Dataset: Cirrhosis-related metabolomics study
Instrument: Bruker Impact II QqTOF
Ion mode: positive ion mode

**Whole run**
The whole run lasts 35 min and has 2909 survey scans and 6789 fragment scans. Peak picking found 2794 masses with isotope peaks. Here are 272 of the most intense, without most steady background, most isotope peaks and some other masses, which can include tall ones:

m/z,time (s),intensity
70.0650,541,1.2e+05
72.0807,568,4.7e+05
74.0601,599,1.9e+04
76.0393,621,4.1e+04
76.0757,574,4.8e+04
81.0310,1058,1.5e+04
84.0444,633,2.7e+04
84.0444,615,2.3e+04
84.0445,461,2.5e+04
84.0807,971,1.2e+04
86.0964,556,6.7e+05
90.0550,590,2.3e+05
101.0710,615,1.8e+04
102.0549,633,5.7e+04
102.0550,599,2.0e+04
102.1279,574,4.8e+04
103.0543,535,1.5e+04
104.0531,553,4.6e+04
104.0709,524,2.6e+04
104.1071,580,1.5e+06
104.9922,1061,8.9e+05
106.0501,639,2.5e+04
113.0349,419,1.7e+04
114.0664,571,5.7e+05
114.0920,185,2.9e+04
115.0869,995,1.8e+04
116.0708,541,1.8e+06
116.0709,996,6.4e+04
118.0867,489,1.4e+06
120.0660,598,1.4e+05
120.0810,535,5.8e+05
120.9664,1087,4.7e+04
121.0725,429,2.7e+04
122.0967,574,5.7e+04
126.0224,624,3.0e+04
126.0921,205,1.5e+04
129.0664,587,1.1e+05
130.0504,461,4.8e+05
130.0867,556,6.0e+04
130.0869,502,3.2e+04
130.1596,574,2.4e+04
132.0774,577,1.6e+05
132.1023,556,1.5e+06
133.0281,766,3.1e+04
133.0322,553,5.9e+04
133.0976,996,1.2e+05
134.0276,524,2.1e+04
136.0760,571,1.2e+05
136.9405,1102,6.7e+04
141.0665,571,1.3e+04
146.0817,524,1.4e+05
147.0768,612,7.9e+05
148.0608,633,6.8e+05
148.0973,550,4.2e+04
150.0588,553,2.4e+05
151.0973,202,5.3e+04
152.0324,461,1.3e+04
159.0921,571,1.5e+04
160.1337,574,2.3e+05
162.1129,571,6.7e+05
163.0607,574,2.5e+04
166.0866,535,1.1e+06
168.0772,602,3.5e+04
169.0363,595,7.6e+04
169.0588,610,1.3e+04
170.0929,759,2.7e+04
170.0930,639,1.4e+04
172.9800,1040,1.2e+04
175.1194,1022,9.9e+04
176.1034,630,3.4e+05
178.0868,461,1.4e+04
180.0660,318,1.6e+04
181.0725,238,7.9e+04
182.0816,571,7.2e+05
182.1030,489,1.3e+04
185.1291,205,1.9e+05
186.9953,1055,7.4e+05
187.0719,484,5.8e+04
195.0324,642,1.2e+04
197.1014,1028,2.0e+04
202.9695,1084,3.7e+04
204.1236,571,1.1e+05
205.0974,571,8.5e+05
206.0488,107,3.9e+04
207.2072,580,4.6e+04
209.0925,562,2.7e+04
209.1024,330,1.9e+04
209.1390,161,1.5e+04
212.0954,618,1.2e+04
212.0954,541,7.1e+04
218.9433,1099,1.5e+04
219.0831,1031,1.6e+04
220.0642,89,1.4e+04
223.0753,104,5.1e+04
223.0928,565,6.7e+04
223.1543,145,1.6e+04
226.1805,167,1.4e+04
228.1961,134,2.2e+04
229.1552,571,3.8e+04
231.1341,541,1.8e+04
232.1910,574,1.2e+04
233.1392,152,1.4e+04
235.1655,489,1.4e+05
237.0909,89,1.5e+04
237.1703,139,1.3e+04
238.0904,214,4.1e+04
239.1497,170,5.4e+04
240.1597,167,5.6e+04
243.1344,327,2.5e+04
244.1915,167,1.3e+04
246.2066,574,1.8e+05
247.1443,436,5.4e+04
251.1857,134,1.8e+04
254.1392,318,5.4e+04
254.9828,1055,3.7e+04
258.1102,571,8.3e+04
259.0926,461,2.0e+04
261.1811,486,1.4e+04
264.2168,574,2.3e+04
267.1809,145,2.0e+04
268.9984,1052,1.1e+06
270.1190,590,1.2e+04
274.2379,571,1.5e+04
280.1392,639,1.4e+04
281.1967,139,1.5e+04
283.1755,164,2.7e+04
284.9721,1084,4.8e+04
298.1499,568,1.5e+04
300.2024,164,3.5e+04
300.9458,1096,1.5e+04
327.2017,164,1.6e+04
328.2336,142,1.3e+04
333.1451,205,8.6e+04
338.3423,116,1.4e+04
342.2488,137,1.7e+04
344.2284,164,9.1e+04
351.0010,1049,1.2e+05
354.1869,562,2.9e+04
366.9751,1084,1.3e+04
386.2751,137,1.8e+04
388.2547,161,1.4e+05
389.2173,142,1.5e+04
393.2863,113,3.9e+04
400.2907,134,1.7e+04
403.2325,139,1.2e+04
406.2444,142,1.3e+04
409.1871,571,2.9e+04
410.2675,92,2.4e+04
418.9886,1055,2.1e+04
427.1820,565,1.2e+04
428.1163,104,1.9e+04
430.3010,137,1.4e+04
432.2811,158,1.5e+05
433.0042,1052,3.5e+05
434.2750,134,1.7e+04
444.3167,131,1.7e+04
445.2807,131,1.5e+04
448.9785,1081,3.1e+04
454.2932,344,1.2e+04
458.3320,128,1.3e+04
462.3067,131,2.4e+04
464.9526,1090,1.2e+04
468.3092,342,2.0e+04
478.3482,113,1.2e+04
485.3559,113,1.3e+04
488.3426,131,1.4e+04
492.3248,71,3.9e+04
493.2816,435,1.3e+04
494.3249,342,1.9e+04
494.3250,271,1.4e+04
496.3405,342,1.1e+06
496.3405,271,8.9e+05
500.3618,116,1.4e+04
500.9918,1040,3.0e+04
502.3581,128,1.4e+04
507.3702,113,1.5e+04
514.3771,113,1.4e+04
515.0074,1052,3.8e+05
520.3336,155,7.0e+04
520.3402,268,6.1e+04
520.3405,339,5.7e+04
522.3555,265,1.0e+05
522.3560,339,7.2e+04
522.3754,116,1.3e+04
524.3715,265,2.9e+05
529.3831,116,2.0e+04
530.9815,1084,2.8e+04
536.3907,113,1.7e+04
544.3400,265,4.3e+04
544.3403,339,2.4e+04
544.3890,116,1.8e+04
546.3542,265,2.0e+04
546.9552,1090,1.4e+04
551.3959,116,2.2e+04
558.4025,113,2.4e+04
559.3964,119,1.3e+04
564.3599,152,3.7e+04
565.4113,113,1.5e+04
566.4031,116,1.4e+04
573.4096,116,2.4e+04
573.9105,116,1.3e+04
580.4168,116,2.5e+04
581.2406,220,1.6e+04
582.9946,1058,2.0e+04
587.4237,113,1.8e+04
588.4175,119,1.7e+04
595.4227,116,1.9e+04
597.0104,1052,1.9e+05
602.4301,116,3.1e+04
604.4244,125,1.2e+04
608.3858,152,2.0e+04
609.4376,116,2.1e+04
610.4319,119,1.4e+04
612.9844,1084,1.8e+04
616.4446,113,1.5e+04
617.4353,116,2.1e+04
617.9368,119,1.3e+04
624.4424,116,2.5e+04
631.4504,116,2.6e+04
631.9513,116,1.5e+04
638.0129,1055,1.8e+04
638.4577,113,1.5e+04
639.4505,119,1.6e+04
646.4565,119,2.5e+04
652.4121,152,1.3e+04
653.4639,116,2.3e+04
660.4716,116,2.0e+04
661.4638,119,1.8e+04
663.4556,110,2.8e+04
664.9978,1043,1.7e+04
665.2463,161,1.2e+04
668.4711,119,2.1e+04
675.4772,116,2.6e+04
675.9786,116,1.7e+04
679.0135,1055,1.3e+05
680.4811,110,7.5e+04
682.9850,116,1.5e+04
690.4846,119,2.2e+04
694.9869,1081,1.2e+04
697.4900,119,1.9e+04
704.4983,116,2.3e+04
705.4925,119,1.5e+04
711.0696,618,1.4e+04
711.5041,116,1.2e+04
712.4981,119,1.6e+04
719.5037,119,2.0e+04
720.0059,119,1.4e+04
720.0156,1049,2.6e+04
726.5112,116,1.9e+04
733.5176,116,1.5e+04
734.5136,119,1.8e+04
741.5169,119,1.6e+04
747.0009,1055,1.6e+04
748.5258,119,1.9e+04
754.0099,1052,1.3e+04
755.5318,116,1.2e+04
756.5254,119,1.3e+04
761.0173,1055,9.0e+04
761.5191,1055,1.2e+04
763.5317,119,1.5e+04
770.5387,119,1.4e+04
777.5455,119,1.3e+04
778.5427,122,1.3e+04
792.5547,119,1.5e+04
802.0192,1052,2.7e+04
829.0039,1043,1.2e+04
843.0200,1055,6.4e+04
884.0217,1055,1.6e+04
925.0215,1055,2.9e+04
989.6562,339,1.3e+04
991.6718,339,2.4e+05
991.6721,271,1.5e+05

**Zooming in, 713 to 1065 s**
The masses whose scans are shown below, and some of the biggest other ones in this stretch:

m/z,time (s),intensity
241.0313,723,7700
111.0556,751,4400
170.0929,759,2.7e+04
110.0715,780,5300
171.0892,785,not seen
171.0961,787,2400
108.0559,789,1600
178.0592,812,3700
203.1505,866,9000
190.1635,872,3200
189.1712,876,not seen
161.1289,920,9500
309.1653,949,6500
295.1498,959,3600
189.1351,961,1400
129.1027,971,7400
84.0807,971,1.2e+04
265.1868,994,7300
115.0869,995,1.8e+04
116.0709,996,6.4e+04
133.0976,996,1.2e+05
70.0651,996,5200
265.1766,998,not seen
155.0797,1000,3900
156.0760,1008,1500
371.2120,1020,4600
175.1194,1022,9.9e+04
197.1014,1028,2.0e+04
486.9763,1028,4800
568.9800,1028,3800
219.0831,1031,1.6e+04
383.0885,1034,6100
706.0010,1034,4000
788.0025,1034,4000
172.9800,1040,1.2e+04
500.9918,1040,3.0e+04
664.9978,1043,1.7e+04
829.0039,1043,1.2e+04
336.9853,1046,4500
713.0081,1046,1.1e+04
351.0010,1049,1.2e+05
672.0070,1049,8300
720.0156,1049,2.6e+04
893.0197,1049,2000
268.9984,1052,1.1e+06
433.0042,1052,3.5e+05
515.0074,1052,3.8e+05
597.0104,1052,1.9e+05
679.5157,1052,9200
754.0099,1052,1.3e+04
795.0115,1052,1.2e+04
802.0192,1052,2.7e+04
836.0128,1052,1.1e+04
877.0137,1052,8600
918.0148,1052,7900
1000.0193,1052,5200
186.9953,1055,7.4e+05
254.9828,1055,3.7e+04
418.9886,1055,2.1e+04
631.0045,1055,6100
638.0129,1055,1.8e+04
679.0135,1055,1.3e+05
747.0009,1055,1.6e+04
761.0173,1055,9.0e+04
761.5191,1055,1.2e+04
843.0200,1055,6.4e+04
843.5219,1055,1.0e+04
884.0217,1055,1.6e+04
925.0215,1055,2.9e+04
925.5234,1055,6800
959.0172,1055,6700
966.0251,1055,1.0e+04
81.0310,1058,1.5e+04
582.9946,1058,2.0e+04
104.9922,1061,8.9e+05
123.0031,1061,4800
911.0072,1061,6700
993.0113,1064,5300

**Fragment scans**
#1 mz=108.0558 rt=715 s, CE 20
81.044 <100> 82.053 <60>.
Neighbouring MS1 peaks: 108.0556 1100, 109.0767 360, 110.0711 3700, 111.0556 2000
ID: Ion C5H6N3+, likely [M+H]+ of C5H5N3; structure open.
Peaks: 81.044 = C4H5N2+ (HCN lost)

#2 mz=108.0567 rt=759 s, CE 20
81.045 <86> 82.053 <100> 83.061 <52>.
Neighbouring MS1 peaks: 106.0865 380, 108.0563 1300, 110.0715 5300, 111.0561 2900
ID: Composition C5H6N3+; not identified further.
Peaks: 81.045 = C4H5N2+ (HCN lost)

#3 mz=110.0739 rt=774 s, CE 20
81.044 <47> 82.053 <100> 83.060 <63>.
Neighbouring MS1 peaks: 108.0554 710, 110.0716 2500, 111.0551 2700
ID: Ion C5H8N3+, likely [M+H]+ of C5H7N3; structure open.
Peaks: 81.044 = C4H5N2+ (CH3N lost); 83.060 = C4H7N2+ (HCN lost)

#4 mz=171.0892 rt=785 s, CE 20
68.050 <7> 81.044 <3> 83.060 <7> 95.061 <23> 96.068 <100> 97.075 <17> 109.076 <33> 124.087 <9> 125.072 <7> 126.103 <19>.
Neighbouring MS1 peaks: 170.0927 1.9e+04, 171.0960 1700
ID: Composition C6H11N4O2+; not identified further.
Peaks: 68.050 = C4H6N+; 83.060 = C4H7N2+ (C2H4N2O2 lost); 95.061 = C5H7N2+ (CH4N2O2 lost); 97.075 = C5H9N2+ (CH2N2O2 lost)

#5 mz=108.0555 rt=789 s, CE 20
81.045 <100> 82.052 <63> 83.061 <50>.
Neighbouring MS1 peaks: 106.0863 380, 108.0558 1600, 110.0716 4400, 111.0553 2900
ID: Composition C5H6N3+; not identified further.
Peaks: 81.045 = C4H5N2+ (HCN lost)

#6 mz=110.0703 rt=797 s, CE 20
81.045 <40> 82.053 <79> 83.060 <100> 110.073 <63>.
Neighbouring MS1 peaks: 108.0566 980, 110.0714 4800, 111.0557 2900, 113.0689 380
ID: Composition C5H8N3+; not identified further. May be an in-source fragment.
Peaks: 81.045 = C4H5N2+ (CH3N lost); 83.060 = C4H7N2+ (HCN lost); 110.073 = C5H8N3+ precursor

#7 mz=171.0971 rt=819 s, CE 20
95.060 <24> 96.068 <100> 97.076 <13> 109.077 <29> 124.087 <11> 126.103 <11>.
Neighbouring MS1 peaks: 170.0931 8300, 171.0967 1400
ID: Ion C7H12N3O2+, likely [M+H]+ of C7H11N3O2; structure open. What was isolated is the M+1 isotope of that ion.

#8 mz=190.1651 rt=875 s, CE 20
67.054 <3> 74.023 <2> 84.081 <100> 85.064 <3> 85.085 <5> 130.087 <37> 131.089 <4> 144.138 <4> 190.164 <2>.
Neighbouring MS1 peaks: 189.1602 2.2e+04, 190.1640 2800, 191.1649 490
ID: Composition C9H21N2O2+; not identified further. Likely class: Carboxylic acids and derivatives. What was isolated is the M+1 isotope of that ion.

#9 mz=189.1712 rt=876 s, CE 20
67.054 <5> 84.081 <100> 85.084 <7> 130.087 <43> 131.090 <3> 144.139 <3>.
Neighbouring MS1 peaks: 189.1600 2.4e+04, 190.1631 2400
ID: By mass alone: 84.081 C5H10N+. Often a marker: 84.081 (lysine or pipecolate immonium); isomers are possible. Candidate ion formulas, none certain: C8H21N4O+, score 0.39. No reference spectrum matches.

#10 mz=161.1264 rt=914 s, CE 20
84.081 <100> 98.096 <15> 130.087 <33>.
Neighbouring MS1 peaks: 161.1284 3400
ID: Composition C7H17N2O2+; not identified further. Likely class: Carboxylic acids and derivatives.
Peaks: 84.081 = C5H10N+ (C2H7NO2 lost); 98.096 = C6H12N+ (CH5NO2 lost); 130.087 = C6H12NO2+ (CH5N lost)

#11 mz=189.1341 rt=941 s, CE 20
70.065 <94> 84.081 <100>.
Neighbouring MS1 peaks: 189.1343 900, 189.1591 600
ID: Best ion formula, uncertain: C7H17N4O2+.
Peaks: 70.065 = C4H8N+; 84.081 = C5H10N+

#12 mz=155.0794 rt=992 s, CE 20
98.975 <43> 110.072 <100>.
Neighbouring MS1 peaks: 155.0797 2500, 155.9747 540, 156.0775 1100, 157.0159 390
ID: Composition C5H12N2NaO2+; not identified further. Another ion of the same compound would help confirm this.

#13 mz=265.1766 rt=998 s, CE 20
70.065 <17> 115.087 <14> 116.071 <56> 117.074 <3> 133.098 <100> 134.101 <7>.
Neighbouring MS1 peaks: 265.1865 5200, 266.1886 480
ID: By mass alone: 116.071 C5H10NO2+, 115.087 C5H11N2O+, 70.065 C4H8N+. Often a marker: 70.065 (proline immonium); isomers are possible. Candidate ion formulas, none certain: C11H25N2O5+, score 0.34. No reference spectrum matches.

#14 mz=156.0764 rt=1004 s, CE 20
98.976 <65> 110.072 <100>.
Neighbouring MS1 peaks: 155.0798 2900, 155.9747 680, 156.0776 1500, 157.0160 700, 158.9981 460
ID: [M+H]+ of C6H9N3O2; best candidate, uncertain: histidine, NC(Cc1c[nH]cn1)C(=O)O. Likely class: Carboxylic acids and derivatives.
Chance of each structure for C6H9N3O2 [M+H]+: histidine, NC(Cc1c[nH]cn1)C(=O)O, p=0.68; none of these, p=0.32
Peaks: 110.072 = C5H8N3+ (CH2O2 lost)

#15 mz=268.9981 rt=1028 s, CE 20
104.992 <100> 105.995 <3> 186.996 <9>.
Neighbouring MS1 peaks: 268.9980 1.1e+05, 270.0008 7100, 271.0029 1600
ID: Probably not a sample metabolite as such: salt cluster ion, C6H9O6Na4+.

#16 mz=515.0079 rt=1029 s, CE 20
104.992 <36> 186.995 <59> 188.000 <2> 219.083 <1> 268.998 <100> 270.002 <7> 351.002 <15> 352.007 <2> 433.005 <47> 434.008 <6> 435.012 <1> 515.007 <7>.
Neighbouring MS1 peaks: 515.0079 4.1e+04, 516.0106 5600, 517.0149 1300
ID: Probably not a sample metabolite as such: salt cluster ion, C12H18O12Na7+.

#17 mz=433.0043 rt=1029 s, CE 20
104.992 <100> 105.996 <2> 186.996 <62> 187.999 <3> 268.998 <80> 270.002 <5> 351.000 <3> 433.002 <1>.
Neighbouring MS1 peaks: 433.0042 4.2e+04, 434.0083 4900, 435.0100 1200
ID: Probably not a sample metabolite as such: salt cluster ion, C10H15O10Na6+.

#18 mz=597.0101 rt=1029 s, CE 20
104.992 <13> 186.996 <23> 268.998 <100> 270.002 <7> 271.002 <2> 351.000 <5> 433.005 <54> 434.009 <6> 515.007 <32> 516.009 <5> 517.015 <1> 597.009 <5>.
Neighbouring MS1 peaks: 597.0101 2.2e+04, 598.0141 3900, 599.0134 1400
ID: Probably not a sample metabolite as such: salt cluster ion, C14H21O14Na8+.

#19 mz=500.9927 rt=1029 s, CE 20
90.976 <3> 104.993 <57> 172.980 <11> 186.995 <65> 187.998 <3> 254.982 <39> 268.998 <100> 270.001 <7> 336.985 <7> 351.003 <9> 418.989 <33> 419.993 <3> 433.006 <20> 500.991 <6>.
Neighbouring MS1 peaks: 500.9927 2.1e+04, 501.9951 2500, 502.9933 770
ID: Candidate ion formulas, none certain: C17H13N2O12S2+, score 0.08. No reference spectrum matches.

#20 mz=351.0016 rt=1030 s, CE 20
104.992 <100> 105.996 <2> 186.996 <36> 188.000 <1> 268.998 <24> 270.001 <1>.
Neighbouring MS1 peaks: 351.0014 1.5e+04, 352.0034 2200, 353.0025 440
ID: Probably not a sample metabolite as such: salt cluster ion, C8H12O8Na5+.

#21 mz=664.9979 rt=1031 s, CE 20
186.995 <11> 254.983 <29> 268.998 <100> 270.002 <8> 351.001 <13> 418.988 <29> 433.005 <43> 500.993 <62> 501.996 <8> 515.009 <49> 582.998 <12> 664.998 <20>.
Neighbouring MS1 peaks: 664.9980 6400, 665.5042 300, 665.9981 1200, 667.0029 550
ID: Candidate ion formulas, none certain: C22H18O22P+, score 0.29. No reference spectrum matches.

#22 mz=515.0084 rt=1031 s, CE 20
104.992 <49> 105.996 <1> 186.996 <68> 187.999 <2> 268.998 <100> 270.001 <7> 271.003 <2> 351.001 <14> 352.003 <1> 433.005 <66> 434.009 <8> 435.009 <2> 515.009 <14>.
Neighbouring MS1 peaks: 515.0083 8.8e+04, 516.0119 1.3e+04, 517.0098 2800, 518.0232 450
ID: Probably not a sample metabolite as such: salt cluster ion, C12H18O12Na7+.

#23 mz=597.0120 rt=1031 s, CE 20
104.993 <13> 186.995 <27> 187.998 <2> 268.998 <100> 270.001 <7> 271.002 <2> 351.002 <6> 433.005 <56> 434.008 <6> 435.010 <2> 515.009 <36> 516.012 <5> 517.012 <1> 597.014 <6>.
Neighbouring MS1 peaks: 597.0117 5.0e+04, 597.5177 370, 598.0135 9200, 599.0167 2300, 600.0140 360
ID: Probably not a sample metabolite as such: salt cluster ion, C14H21O14Na8+.

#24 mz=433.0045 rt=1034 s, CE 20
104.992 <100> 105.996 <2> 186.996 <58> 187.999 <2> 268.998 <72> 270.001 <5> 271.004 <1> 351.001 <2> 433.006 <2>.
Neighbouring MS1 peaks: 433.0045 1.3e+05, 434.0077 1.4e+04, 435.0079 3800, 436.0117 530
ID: Probably not a sample metabolite as such: salt cluster ion, C10H15O10Na6+.

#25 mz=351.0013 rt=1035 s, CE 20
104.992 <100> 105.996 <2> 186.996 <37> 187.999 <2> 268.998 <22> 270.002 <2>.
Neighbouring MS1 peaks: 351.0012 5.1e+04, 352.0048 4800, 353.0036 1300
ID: Probably not a sample metabolite as such: salt cluster ion, C8H12O8Na5+.

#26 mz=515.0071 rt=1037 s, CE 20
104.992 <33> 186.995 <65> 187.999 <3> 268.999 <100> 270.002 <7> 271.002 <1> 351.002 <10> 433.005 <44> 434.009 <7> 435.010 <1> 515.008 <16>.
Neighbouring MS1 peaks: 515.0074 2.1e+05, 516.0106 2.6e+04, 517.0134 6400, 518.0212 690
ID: Probably not a sample metabolite as such: salt cluster ion, C12H18O12Na7+.

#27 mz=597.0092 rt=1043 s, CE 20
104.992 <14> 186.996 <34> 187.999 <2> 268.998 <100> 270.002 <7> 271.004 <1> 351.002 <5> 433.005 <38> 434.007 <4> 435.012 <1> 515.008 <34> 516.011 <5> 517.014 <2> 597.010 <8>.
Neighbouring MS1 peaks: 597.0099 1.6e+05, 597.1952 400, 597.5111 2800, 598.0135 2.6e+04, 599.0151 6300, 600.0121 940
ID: Probably not a sample metabolite as such: salt cluster ion, C14H21O14Na8+.

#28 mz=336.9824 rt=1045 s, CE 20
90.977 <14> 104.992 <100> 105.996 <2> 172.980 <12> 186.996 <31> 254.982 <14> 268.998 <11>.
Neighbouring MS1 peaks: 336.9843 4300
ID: Candidate ion formulas, none certain: C8H10N4O5PS2+, score 0.13. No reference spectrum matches.

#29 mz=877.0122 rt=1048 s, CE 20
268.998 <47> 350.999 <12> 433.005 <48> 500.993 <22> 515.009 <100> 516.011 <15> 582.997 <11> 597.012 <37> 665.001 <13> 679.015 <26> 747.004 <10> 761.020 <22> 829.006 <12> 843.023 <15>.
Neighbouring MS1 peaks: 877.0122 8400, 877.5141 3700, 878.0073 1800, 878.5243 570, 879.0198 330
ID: Likely multiply charged ion. Another ion of the same compound would help confirm this.

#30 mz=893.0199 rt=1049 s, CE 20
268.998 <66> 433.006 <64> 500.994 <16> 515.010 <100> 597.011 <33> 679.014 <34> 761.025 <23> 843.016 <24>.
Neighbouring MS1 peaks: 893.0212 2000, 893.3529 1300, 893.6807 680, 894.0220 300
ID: Probably not a sample metabolite as such: salt cluster ion, C20H32O23Na11+.

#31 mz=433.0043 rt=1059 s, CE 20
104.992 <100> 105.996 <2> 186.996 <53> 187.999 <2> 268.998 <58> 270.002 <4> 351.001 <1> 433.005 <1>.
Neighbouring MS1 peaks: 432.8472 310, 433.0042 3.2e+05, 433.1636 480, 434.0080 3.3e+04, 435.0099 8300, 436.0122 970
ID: Probably not a sample metabolite as such: salt cluster ion, C10H15O10Na6+.

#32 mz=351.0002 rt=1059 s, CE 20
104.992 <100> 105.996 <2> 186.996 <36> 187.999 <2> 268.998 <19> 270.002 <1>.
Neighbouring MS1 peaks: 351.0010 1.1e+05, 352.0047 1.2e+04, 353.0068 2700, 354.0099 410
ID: Probably not a sample metabolite as such: salt cluster ion, C8H12O8Na5+.

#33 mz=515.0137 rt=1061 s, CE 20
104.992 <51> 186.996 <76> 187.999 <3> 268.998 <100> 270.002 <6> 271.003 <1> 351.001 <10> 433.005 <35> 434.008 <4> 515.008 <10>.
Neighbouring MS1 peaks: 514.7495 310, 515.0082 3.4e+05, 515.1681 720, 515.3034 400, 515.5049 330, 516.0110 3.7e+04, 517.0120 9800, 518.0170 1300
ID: Probably not a sample metabolite as such: salt cluster ion, C12H18O12Na7+. This scan alone may not settle the call.

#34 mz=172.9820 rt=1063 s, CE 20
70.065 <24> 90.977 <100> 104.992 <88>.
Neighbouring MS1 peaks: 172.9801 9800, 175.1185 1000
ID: Probably not a sample metabolite as such: salt cluster ion, C3H4O4Na3+. This scan alone may not settle the call.

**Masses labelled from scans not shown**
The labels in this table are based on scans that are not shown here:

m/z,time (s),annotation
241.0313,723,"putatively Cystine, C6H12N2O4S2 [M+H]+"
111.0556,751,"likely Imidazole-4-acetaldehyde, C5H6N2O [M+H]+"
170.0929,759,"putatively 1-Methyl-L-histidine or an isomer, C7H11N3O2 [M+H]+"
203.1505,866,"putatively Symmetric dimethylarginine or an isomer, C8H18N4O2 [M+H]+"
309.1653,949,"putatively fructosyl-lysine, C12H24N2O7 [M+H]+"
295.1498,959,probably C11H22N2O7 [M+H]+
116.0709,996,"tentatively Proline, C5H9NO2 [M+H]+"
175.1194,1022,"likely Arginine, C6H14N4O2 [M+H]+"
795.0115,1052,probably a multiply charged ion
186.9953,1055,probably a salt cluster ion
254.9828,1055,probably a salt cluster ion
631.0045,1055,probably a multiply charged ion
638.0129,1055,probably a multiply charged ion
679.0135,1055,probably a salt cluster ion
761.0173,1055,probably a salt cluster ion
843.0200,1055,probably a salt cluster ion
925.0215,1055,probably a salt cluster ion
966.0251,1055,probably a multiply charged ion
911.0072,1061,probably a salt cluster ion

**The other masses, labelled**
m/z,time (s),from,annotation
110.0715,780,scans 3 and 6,probably C5H7N3 [M+H]+
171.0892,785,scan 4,"C6H11N4O2+ (not in the survey scan, so doubtful)"
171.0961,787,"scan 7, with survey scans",probably an isotope peak of 170.0929
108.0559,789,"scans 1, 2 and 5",probably C5H5N3 [M+H]+
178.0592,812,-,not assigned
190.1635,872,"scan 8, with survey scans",probably an isotope peak of 189.1600
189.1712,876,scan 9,not assigned
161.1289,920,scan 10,C7H17N2O2+
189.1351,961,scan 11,tentatively C7H17N4O2+
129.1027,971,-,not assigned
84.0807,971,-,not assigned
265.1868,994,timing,probably [2M+H]+ of the molecule that gives 155.0797 (C5H12N2O2)
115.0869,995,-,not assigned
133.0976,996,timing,probably [M+NH4]+ of the molecule that gives 116.0709 (tentatively Proline)
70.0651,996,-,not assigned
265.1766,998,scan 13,not assigned
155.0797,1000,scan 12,"probably C5H12N2NaO2+, which with 265.1868 fits [M+Na]+ of C5H12N2O2"
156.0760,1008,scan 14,"tentatively histidine, C6H9N3O2 [M+H]+"
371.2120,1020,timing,probably [2M+Na]+ of the molecule that gives 175.1194 (likely Arginine)
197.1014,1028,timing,probably [M+Na]+ of the molecule that gives 175.1194 (likely Arginine)
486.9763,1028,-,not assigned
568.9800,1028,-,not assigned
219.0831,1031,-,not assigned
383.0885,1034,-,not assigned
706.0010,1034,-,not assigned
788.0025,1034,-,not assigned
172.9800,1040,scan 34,probably a salt cluster ion
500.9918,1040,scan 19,not assigned
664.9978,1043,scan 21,not assigned
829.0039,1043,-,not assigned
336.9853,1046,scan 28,not assigned
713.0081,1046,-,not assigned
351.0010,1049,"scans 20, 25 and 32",probably a salt cluster ion
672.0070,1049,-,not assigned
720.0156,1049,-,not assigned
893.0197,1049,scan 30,probably a salt cluster ion
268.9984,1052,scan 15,probably a salt cluster ion
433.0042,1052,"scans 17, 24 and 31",probably a salt cluster ion
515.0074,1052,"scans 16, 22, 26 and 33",probably a salt cluster ion
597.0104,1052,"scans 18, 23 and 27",probably a salt cluster ion
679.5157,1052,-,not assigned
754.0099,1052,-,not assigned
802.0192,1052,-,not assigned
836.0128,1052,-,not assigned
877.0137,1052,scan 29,probably a multiply charged ion
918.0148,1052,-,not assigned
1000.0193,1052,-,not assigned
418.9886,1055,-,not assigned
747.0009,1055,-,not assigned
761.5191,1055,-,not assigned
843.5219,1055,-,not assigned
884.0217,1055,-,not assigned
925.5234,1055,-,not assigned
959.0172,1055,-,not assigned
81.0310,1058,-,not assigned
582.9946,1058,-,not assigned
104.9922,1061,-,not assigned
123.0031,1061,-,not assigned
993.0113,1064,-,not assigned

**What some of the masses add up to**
- At 996 s, 2 masses probably come from one molecule, tentatively Proline (C5H9NO2): 116.0709 [M+H]+ and 133.0976 [M+NH4]+.
- At 1000 s, 2 masses probably come from one molecule, C5H12N2O2: 155.0797 [M+Na]+ and 265.1868 [2M+H]+.
- At 1022 s, 3 masses probably come from one molecule, likely Arginine (C6H14N4O2): 175.1194 [M+H]+, 197.1014 [M+Na]+ and 371.2120 [2M+Na]+.